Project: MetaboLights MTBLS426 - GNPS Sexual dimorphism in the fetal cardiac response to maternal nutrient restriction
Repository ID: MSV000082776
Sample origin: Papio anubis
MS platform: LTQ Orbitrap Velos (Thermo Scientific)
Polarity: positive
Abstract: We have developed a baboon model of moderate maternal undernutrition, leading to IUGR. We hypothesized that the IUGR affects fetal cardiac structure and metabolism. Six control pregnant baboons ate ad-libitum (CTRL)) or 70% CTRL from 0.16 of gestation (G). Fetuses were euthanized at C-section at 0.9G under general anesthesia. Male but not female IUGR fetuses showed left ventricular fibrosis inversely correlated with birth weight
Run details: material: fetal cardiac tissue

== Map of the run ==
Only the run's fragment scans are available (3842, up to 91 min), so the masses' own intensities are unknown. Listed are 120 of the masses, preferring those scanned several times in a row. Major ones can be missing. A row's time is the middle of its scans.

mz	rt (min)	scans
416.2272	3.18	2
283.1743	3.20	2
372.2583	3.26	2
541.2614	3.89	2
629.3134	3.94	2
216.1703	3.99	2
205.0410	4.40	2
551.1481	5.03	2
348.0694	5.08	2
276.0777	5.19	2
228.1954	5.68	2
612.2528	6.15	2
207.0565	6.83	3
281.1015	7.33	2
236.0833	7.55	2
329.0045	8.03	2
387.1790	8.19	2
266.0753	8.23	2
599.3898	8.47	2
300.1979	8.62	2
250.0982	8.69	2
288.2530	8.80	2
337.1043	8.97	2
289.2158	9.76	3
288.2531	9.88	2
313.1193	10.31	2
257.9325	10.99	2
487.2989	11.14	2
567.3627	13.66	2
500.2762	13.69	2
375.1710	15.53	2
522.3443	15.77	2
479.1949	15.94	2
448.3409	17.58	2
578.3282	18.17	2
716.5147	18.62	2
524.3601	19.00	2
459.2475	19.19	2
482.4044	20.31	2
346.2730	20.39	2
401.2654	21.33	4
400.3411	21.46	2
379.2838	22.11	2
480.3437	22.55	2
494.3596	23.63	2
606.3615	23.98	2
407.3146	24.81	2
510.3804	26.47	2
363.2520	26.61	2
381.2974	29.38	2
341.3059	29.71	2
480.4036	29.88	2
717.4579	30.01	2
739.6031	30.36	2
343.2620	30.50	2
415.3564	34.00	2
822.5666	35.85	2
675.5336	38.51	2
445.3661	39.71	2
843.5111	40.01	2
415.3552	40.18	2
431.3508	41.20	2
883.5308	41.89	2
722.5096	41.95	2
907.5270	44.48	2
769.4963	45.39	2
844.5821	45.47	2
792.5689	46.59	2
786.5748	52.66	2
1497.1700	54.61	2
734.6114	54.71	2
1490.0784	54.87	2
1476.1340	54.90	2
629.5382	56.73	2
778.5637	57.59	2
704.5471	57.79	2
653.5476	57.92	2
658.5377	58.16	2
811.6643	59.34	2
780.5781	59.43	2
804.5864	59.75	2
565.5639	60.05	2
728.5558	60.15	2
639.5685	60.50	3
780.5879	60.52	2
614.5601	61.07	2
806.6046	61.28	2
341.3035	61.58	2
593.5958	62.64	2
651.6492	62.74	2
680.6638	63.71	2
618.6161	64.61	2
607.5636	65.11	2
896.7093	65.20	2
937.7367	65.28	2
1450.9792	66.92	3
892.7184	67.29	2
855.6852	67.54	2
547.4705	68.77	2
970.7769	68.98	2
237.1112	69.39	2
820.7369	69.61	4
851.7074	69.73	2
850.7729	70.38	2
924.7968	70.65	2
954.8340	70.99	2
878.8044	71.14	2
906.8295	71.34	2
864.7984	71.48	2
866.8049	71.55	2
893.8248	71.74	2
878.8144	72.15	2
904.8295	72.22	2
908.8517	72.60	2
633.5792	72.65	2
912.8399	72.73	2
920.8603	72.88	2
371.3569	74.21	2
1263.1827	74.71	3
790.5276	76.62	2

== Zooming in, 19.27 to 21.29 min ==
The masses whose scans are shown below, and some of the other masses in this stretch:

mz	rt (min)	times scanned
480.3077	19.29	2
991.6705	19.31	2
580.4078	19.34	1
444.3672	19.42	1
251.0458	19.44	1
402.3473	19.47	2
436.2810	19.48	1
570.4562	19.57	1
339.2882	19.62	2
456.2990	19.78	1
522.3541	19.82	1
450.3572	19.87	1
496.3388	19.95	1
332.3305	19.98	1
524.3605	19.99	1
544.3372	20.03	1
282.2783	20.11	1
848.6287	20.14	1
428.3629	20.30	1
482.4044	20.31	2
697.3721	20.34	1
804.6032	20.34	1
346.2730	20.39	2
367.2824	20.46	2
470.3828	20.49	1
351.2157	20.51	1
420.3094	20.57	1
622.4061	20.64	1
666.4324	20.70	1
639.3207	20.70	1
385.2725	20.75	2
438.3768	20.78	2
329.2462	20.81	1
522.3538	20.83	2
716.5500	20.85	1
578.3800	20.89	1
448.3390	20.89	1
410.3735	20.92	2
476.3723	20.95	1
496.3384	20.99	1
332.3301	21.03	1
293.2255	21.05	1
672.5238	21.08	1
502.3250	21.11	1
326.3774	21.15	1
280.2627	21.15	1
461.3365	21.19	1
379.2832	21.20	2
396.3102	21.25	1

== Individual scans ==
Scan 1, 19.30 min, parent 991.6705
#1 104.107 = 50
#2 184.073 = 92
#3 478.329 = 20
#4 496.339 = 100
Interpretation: Ion formula C48H101N2O14P2+; adduct and structure open. Confidence 0.99. Class: Glycerophospholipids.
Assigned peaks: 104.107 = C5H14NO+; 184.073 = C5H15NO4P+

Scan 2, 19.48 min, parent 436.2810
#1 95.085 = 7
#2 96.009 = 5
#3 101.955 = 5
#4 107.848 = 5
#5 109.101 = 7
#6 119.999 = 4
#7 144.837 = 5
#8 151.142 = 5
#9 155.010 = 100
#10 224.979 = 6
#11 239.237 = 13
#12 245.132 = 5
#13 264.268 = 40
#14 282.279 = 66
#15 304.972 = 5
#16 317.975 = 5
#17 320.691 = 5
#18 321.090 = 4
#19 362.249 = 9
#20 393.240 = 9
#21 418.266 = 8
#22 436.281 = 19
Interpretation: A weak lead: LPE O-16:2, C21H42NO6P, [M+H]+. Confidence 0.66.
Assigned peaks: 95.085 = C7H11+; 109.101 = C8H13+; 155.010 = C3H8O5P+; 239.237 = C16H31O+; 264.268 = C18H34N+; 282.279 = C18H36NO+; 393.240 = C19H38O6P+; 436.281 = precursor

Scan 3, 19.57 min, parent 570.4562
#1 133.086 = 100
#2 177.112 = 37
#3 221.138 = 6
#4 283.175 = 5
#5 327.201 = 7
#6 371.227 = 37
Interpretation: C29H64NO9+; most likely C29H60O9 as [M+NH4]+. No structure assigned. Confidence 0.92. Class: Organooxygen compounds.
Assigned peaks: 133.086 = C6H13O3+; 177.112 = C8H17O4+; 221.138 = C10H21O5+; 283.175 = C12H27O7+; 327.201 = C14H31O8+; 371.227 = C16H35O9+
Chance of each structure for C29H60O9 [M+NH4]+: CCCCCCCCCCCC(C)OCCOCCOCCOCCOCCOCCOCCOCCO: 0.27; CCCCCCCCCCCCCOCCOCCOCCOCCOCCOCCOCCOCCO: 0.18; not listed: 0.55

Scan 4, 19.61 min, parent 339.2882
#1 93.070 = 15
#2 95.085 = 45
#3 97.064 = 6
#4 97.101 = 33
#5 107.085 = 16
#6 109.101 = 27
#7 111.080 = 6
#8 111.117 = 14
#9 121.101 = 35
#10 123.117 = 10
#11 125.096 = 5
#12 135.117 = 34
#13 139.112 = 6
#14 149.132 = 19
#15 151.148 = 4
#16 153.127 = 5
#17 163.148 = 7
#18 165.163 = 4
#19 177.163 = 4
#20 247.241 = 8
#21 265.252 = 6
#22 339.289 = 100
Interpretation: Ion formula C21H39O3+; adduct and structure open. Confidence 1.00.
Assigned peaks: 93.070 = C7H9+; 95.085 = C7H11+; 97.064 = C6H9O+; 97.101 = C7H13+; 107.085 = C8H11+; 109.101 = C8H13+; 111.080 = C7H11O+; 111.117 = C8H15+; 121.101 = C9H13+; 123.117 = C9H15+; 125.096 = C8H13O+; 135.117 = C10H15+; 139.112 = C9H15O+; 149.132 = C11H17+; 151.148 = C11H19+; 153.127 = C10H17O+; 163.148 = C12H19+; 165.163 = C12H21+; 177.163 = C13H21+; 247.241 = C18H31+; 265.252 = C18H33O+; 339.289 = precursor

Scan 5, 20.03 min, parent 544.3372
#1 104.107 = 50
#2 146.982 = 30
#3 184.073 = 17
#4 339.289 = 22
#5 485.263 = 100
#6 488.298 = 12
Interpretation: C26H52NNaO7P+; most likely C26H52NO7P as [M+Na]+. No structure assigned. Confidence 0.95.
Assigned peaks: 104.107 = C5H14NO+; 146.982 = C2H5NaO4P+; 339.289 = C21H39O3+; 485.263 = C23H43NaO7P+

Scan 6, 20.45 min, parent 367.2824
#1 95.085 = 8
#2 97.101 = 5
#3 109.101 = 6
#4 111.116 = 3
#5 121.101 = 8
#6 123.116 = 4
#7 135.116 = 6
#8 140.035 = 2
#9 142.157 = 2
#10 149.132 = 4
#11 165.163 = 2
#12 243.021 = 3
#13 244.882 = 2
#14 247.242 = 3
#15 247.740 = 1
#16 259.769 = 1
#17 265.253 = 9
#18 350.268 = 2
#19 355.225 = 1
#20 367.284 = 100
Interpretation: Ion formula C22H39O4+; adduct and structure open. Confidence 0.99.
Assigned peaks: 95.085 = C7H11+; 97.101 = C7H13+; 109.101 = C8H13+; 111.116 = C8H15+; 121.101 = C9H13+; 123.116 = C9H15+; 135.116 = C10H15+; 149.132 = C11H17+; 165.163 = C12H21+; 247.242 = C18H31+; 265.253 = C18H33O+; 367.284 = precursor

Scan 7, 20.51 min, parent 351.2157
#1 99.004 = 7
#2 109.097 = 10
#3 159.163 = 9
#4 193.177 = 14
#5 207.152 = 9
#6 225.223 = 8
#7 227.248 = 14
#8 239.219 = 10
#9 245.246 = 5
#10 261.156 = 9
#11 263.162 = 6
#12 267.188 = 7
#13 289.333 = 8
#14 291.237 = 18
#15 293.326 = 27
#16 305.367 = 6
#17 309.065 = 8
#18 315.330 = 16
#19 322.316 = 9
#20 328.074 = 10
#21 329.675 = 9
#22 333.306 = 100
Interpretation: Best ion formula, uncertain: C20H31O5+. Much of the strong signal is not assigned to this ion.

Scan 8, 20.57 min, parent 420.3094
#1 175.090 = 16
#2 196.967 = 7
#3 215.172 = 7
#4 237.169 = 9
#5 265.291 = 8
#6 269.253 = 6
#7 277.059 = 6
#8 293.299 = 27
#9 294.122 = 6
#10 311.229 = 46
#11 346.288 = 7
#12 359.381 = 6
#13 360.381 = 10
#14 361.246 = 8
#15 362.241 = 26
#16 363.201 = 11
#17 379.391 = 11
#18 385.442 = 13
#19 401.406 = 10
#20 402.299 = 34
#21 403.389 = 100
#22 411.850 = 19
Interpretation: Best ion formula, uncertain: C25H42NO4+. Much of the strong signal is not assigned to this ion.

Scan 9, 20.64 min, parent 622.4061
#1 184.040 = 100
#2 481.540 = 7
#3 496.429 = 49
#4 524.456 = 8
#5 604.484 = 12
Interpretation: Ranked ion formulas (unconfirmed): C38H56NO6+, score 0.16. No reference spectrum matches.

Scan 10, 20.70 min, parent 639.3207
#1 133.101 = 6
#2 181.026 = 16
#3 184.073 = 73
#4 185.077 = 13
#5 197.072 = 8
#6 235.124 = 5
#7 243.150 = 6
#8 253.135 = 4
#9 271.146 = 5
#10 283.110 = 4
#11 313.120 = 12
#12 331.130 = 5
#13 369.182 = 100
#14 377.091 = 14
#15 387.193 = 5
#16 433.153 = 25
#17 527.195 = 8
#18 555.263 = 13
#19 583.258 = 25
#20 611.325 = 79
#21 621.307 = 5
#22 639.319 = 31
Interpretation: Mass differences fit CO to 611.325, C4H8 to 583.258. Small ions: 133.101 C10H13+. No confident formula. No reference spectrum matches.

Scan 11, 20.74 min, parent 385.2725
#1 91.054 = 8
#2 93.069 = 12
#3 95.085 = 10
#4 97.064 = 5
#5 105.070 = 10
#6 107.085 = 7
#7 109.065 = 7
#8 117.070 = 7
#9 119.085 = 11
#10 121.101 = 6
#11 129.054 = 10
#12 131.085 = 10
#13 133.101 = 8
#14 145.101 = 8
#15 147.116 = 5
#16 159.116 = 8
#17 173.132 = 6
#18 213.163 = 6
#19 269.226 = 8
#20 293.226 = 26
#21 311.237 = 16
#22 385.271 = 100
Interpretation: Ion formula C25H37O3+; adduct and structure open. Confidence 1.00.
Assigned peaks: 91.054 = C7H7+; 93.069 = C7H9+; 95.085 = C7H11+; 97.064 = C6H9O+; 105.070 = C8H9+; 107.085 = C8H11+; 109.065 = C7H9O+; 117.070 = C9H9+; 119.085 = C9H11+; 121.101 = C9H13+; 129.054 = C6H9O3+; 131.085 = C10H11+; 133.101 = C10H13+; 145.101 = C11H13+; 147.116 = C11H15+; 159.116 = C12H15+; 173.132 = C13H17+; 213.163 = C16H21+; 269.226 = C20H29+; 293.226 = C22H29+; 311.237 = C22H31O+; 385.271 = precursor

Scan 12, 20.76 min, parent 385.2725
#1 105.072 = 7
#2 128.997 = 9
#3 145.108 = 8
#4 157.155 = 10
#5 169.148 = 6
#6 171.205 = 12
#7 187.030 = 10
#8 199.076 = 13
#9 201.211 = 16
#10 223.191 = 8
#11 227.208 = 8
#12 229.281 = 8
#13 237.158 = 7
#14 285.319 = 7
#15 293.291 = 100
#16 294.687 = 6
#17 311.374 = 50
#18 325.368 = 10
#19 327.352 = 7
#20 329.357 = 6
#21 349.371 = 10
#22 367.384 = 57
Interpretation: Ion formula C25H37O3+; adduct and structure open. A better scan would help confirm this. Much of the strong signal is not assigned to this ion.

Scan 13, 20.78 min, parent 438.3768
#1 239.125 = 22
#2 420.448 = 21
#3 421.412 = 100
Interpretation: Ion formula C23H52NO6+; adduct and structure open. A better scan would help confirm this. Much of the strong signal is not assigned to this ion.

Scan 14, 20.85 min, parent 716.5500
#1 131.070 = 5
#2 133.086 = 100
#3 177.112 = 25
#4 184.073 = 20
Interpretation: C36H78NO12+; most likely C36H74O12 as [M+NH4]+. No structure assigned. Confidence 0.97. Class: Organooxygen compounds.
Assigned peaks: 131.070 = C6H11O3+; 133.086 = C6H13O3+; 177.112 = C8H17O4+
Chance of each structure for C36H74O12 [M+NH4]+: CCCCCCCCCCCCCCOCCOCCOCCOCCOCCOCCOCCOCCOCCOCCOCCO: 0.52; not listed: 0.48

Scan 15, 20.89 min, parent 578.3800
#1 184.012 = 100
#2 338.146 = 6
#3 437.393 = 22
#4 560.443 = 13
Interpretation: Best ion formula, uncertain: C29H57NO8P+. A better scan would help confirm this. Confidence 0.69.

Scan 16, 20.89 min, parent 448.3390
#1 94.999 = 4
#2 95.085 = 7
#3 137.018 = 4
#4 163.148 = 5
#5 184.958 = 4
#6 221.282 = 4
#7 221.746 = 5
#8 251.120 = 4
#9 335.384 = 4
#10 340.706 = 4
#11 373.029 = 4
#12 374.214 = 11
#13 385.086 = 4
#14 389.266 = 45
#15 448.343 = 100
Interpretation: Mass differences fit C3H9N to 389.266. Small ions: 163.148 C12H19+, 95.085 C7H11+. Ranked ion formulas (unconfirmed): C27H46NO4+, score 0.19. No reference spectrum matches.

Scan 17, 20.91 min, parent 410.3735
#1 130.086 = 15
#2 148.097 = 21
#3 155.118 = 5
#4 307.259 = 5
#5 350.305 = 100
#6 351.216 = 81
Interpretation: Small ions: 155.118 C8H15N2O+, 148.097 C6H14NO3+. No confident formula. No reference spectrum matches.

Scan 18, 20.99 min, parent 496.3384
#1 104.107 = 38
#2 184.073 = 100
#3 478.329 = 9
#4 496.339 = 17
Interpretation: Fragments are those of a lysophosphatidylcholine. Mass fits LPC 16:0, C24H50NO7P, as [M+H]+.
Assigned peaks: 104.107 = C5H14NO+; 184.073 = C5H15NO4P+; 478.329 = C24H49NO6P+; 496.339 = precursor

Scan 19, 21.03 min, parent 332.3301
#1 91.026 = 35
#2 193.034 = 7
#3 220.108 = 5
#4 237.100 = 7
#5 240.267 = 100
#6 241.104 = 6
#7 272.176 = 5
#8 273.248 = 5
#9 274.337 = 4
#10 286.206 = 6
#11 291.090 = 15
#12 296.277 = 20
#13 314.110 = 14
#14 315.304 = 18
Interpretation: Ion formula C23H42N+; adduct and structure open.

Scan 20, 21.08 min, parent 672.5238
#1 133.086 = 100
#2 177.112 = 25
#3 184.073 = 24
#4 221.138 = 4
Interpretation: [M+NH4]+ of C34H70O11; a weak lead is CCCCCCCCCCCCCCOCCOCCOCCOCCOCCOCCOCCOCCOCCOCCO or something close to it. Confidence 0.55. Class: Organooxygen compounds.
Assigned peaks: 133.086 = C6H13O3+; 177.112 = C8H17O4+; 221.138 = C10H21O5+

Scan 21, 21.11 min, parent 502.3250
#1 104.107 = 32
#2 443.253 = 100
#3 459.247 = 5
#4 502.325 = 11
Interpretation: A weak lead: LPC O-16:1, C24H50NO6P, [M+Na]+. Confidence 0.64.
Assigned peaks: 104.107 = C5H14NO+; 443.253 = C21H41NaO6P+; 502.325 = precursor

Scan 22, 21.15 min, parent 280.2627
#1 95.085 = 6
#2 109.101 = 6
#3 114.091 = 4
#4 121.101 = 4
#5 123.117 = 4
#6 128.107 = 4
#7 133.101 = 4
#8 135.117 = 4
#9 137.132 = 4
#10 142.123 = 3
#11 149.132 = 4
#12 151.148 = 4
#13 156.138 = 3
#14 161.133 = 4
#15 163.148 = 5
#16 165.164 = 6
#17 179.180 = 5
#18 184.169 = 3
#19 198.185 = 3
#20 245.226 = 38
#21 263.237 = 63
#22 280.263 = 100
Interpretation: Ion formula C18H34NO+; adduct and structure open. Confidence 1.00.
Assigned peaks: 95.085 = C7H11+; 109.101 = C8H13+; 114.091 = C6H12NO+; 121.101 = C9H13+; 123.117 = C9H15+; 128.107 = C7H14NO+; 133.101 = C10H13+; 135.117 = C10H15+; 137.132 = C10H17+; 142.123 = C8H16NO+; 149.132 = C11H17+; 151.148 = C11H19+; 156.138 = C9H18NO+; 163.148 = C12H19+; 165.164 = C12H21+; 179.180 = C13H23+; 184.169 = C11H22NO+; 198.185 = C12H24NO+; 245.226 = C18H29+; 263.237 = C18H31O+; 280.263 = precursor

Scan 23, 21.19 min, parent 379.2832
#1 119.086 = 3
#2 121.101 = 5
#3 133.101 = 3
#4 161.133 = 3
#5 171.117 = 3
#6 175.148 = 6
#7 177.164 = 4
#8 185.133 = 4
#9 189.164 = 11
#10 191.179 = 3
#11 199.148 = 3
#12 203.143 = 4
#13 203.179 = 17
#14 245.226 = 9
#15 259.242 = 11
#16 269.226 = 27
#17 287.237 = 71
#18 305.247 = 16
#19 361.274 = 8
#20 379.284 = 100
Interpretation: C23H39O4+; most likely C23H38O4 as [M+H]+. No structure assigned. Confidence 1.00.
Assigned peaks: 119.086 = C9H11+; 121.101 = C9H13+; 133.101 = C10H13+; 161.133 = C12H17+; 171.117 = C13H15+; 175.148 = C13H19+; 177.164 = C13H21+; 185.133 = C14H17+; 189.164 = C14H21+; 191.179 = C14H23+; 199.148 = C15H19+; 203.143 = C14H19O+; 203.179 = C15H23+; 245.226 = C18H29+; 259.242 = C19H31+; 269.226 = C20H29+; 287.237 = C20H31O+; 305.247 = C20H33O2+; 361.274 = C23H37O3+; 379.284 = precursor

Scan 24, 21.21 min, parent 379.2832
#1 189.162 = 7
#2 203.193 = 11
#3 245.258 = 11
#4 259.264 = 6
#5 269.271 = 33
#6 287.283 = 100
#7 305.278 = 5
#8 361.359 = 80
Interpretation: Ion formula C23H39O4+; adduct and structure open. A better scan would help confirm this. Much of the strong signal is not assigned to this ion.

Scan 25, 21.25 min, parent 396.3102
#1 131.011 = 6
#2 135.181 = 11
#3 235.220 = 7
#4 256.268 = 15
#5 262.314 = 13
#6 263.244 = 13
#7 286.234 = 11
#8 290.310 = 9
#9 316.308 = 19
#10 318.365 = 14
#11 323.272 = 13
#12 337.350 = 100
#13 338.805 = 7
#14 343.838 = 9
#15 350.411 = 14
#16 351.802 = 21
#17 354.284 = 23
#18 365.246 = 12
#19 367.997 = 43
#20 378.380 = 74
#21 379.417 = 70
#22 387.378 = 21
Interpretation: Best ion formula, uncertain: C23H42NO4+. A better scan would help confirm this. Much of the strong signal is not assigned to this ion.

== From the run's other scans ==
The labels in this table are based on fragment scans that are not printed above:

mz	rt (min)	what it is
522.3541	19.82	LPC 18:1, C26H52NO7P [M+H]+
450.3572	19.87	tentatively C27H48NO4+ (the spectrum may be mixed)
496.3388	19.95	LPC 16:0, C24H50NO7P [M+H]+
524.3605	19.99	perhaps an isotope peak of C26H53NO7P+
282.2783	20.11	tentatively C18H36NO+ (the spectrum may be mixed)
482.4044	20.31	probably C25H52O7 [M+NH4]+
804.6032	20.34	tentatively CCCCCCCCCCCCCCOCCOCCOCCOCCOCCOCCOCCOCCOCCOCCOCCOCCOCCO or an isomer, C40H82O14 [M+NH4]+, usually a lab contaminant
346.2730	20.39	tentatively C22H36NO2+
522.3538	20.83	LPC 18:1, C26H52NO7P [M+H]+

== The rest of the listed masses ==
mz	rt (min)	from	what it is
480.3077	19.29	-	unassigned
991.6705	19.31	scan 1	C48H101N2O14P2+
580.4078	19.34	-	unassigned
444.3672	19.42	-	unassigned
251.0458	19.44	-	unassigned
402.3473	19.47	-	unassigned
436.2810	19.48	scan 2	tentatively LPE O-16:2, C21H42NO6P [M+H]+
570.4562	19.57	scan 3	probably C29H60O9 [M+NH4]+
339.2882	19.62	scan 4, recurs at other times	C21H39O3+ (perhaps background, or a peak's tail)
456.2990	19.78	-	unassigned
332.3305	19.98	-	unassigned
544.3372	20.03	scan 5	probably C26H52NO7P [M+Na]+
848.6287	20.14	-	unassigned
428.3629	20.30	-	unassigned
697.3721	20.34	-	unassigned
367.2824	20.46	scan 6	C22H39O4+
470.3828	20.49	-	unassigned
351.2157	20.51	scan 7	tentatively C20H31O5+ (the spectrum may be mixed)
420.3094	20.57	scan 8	tentatively C25H42NO4+ (the spectrum may be mixed)
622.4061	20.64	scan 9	unassigned
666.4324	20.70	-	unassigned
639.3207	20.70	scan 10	unassigned
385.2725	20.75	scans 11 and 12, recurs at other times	C25H37O3+ (perhaps background, or a peak's tail)
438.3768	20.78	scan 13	probably C23H52NO6+ (the spectrum may be mixed)
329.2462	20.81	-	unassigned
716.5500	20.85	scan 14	probably C36H74O12 [M+NH4]+
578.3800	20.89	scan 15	tentatively C29H57NO8P+
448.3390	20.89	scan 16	unassigned
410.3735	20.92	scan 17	unassigned
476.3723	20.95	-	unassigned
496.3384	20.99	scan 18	LPC 16:0, C24H50NO7P [M+H]+
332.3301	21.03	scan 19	probably C23H42N+
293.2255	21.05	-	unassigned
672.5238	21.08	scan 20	tentatively CCCCCCCCCCCCCCOCCOCCOCCOCCOCCOCCOCCOCCOCCOCCO or an isomer, C34H70O11 [M+NH4]+, usually a lab contaminant
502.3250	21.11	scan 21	tentatively LPC O-16:1, C24H50NO6P [M+Na]+
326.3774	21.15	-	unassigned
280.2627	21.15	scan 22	C18H34NO+
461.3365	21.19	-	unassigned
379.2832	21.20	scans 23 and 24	probably C23H38O4 [M+H]+
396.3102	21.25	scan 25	tentatively C23H42NO4+ (the spectrum may be mixed)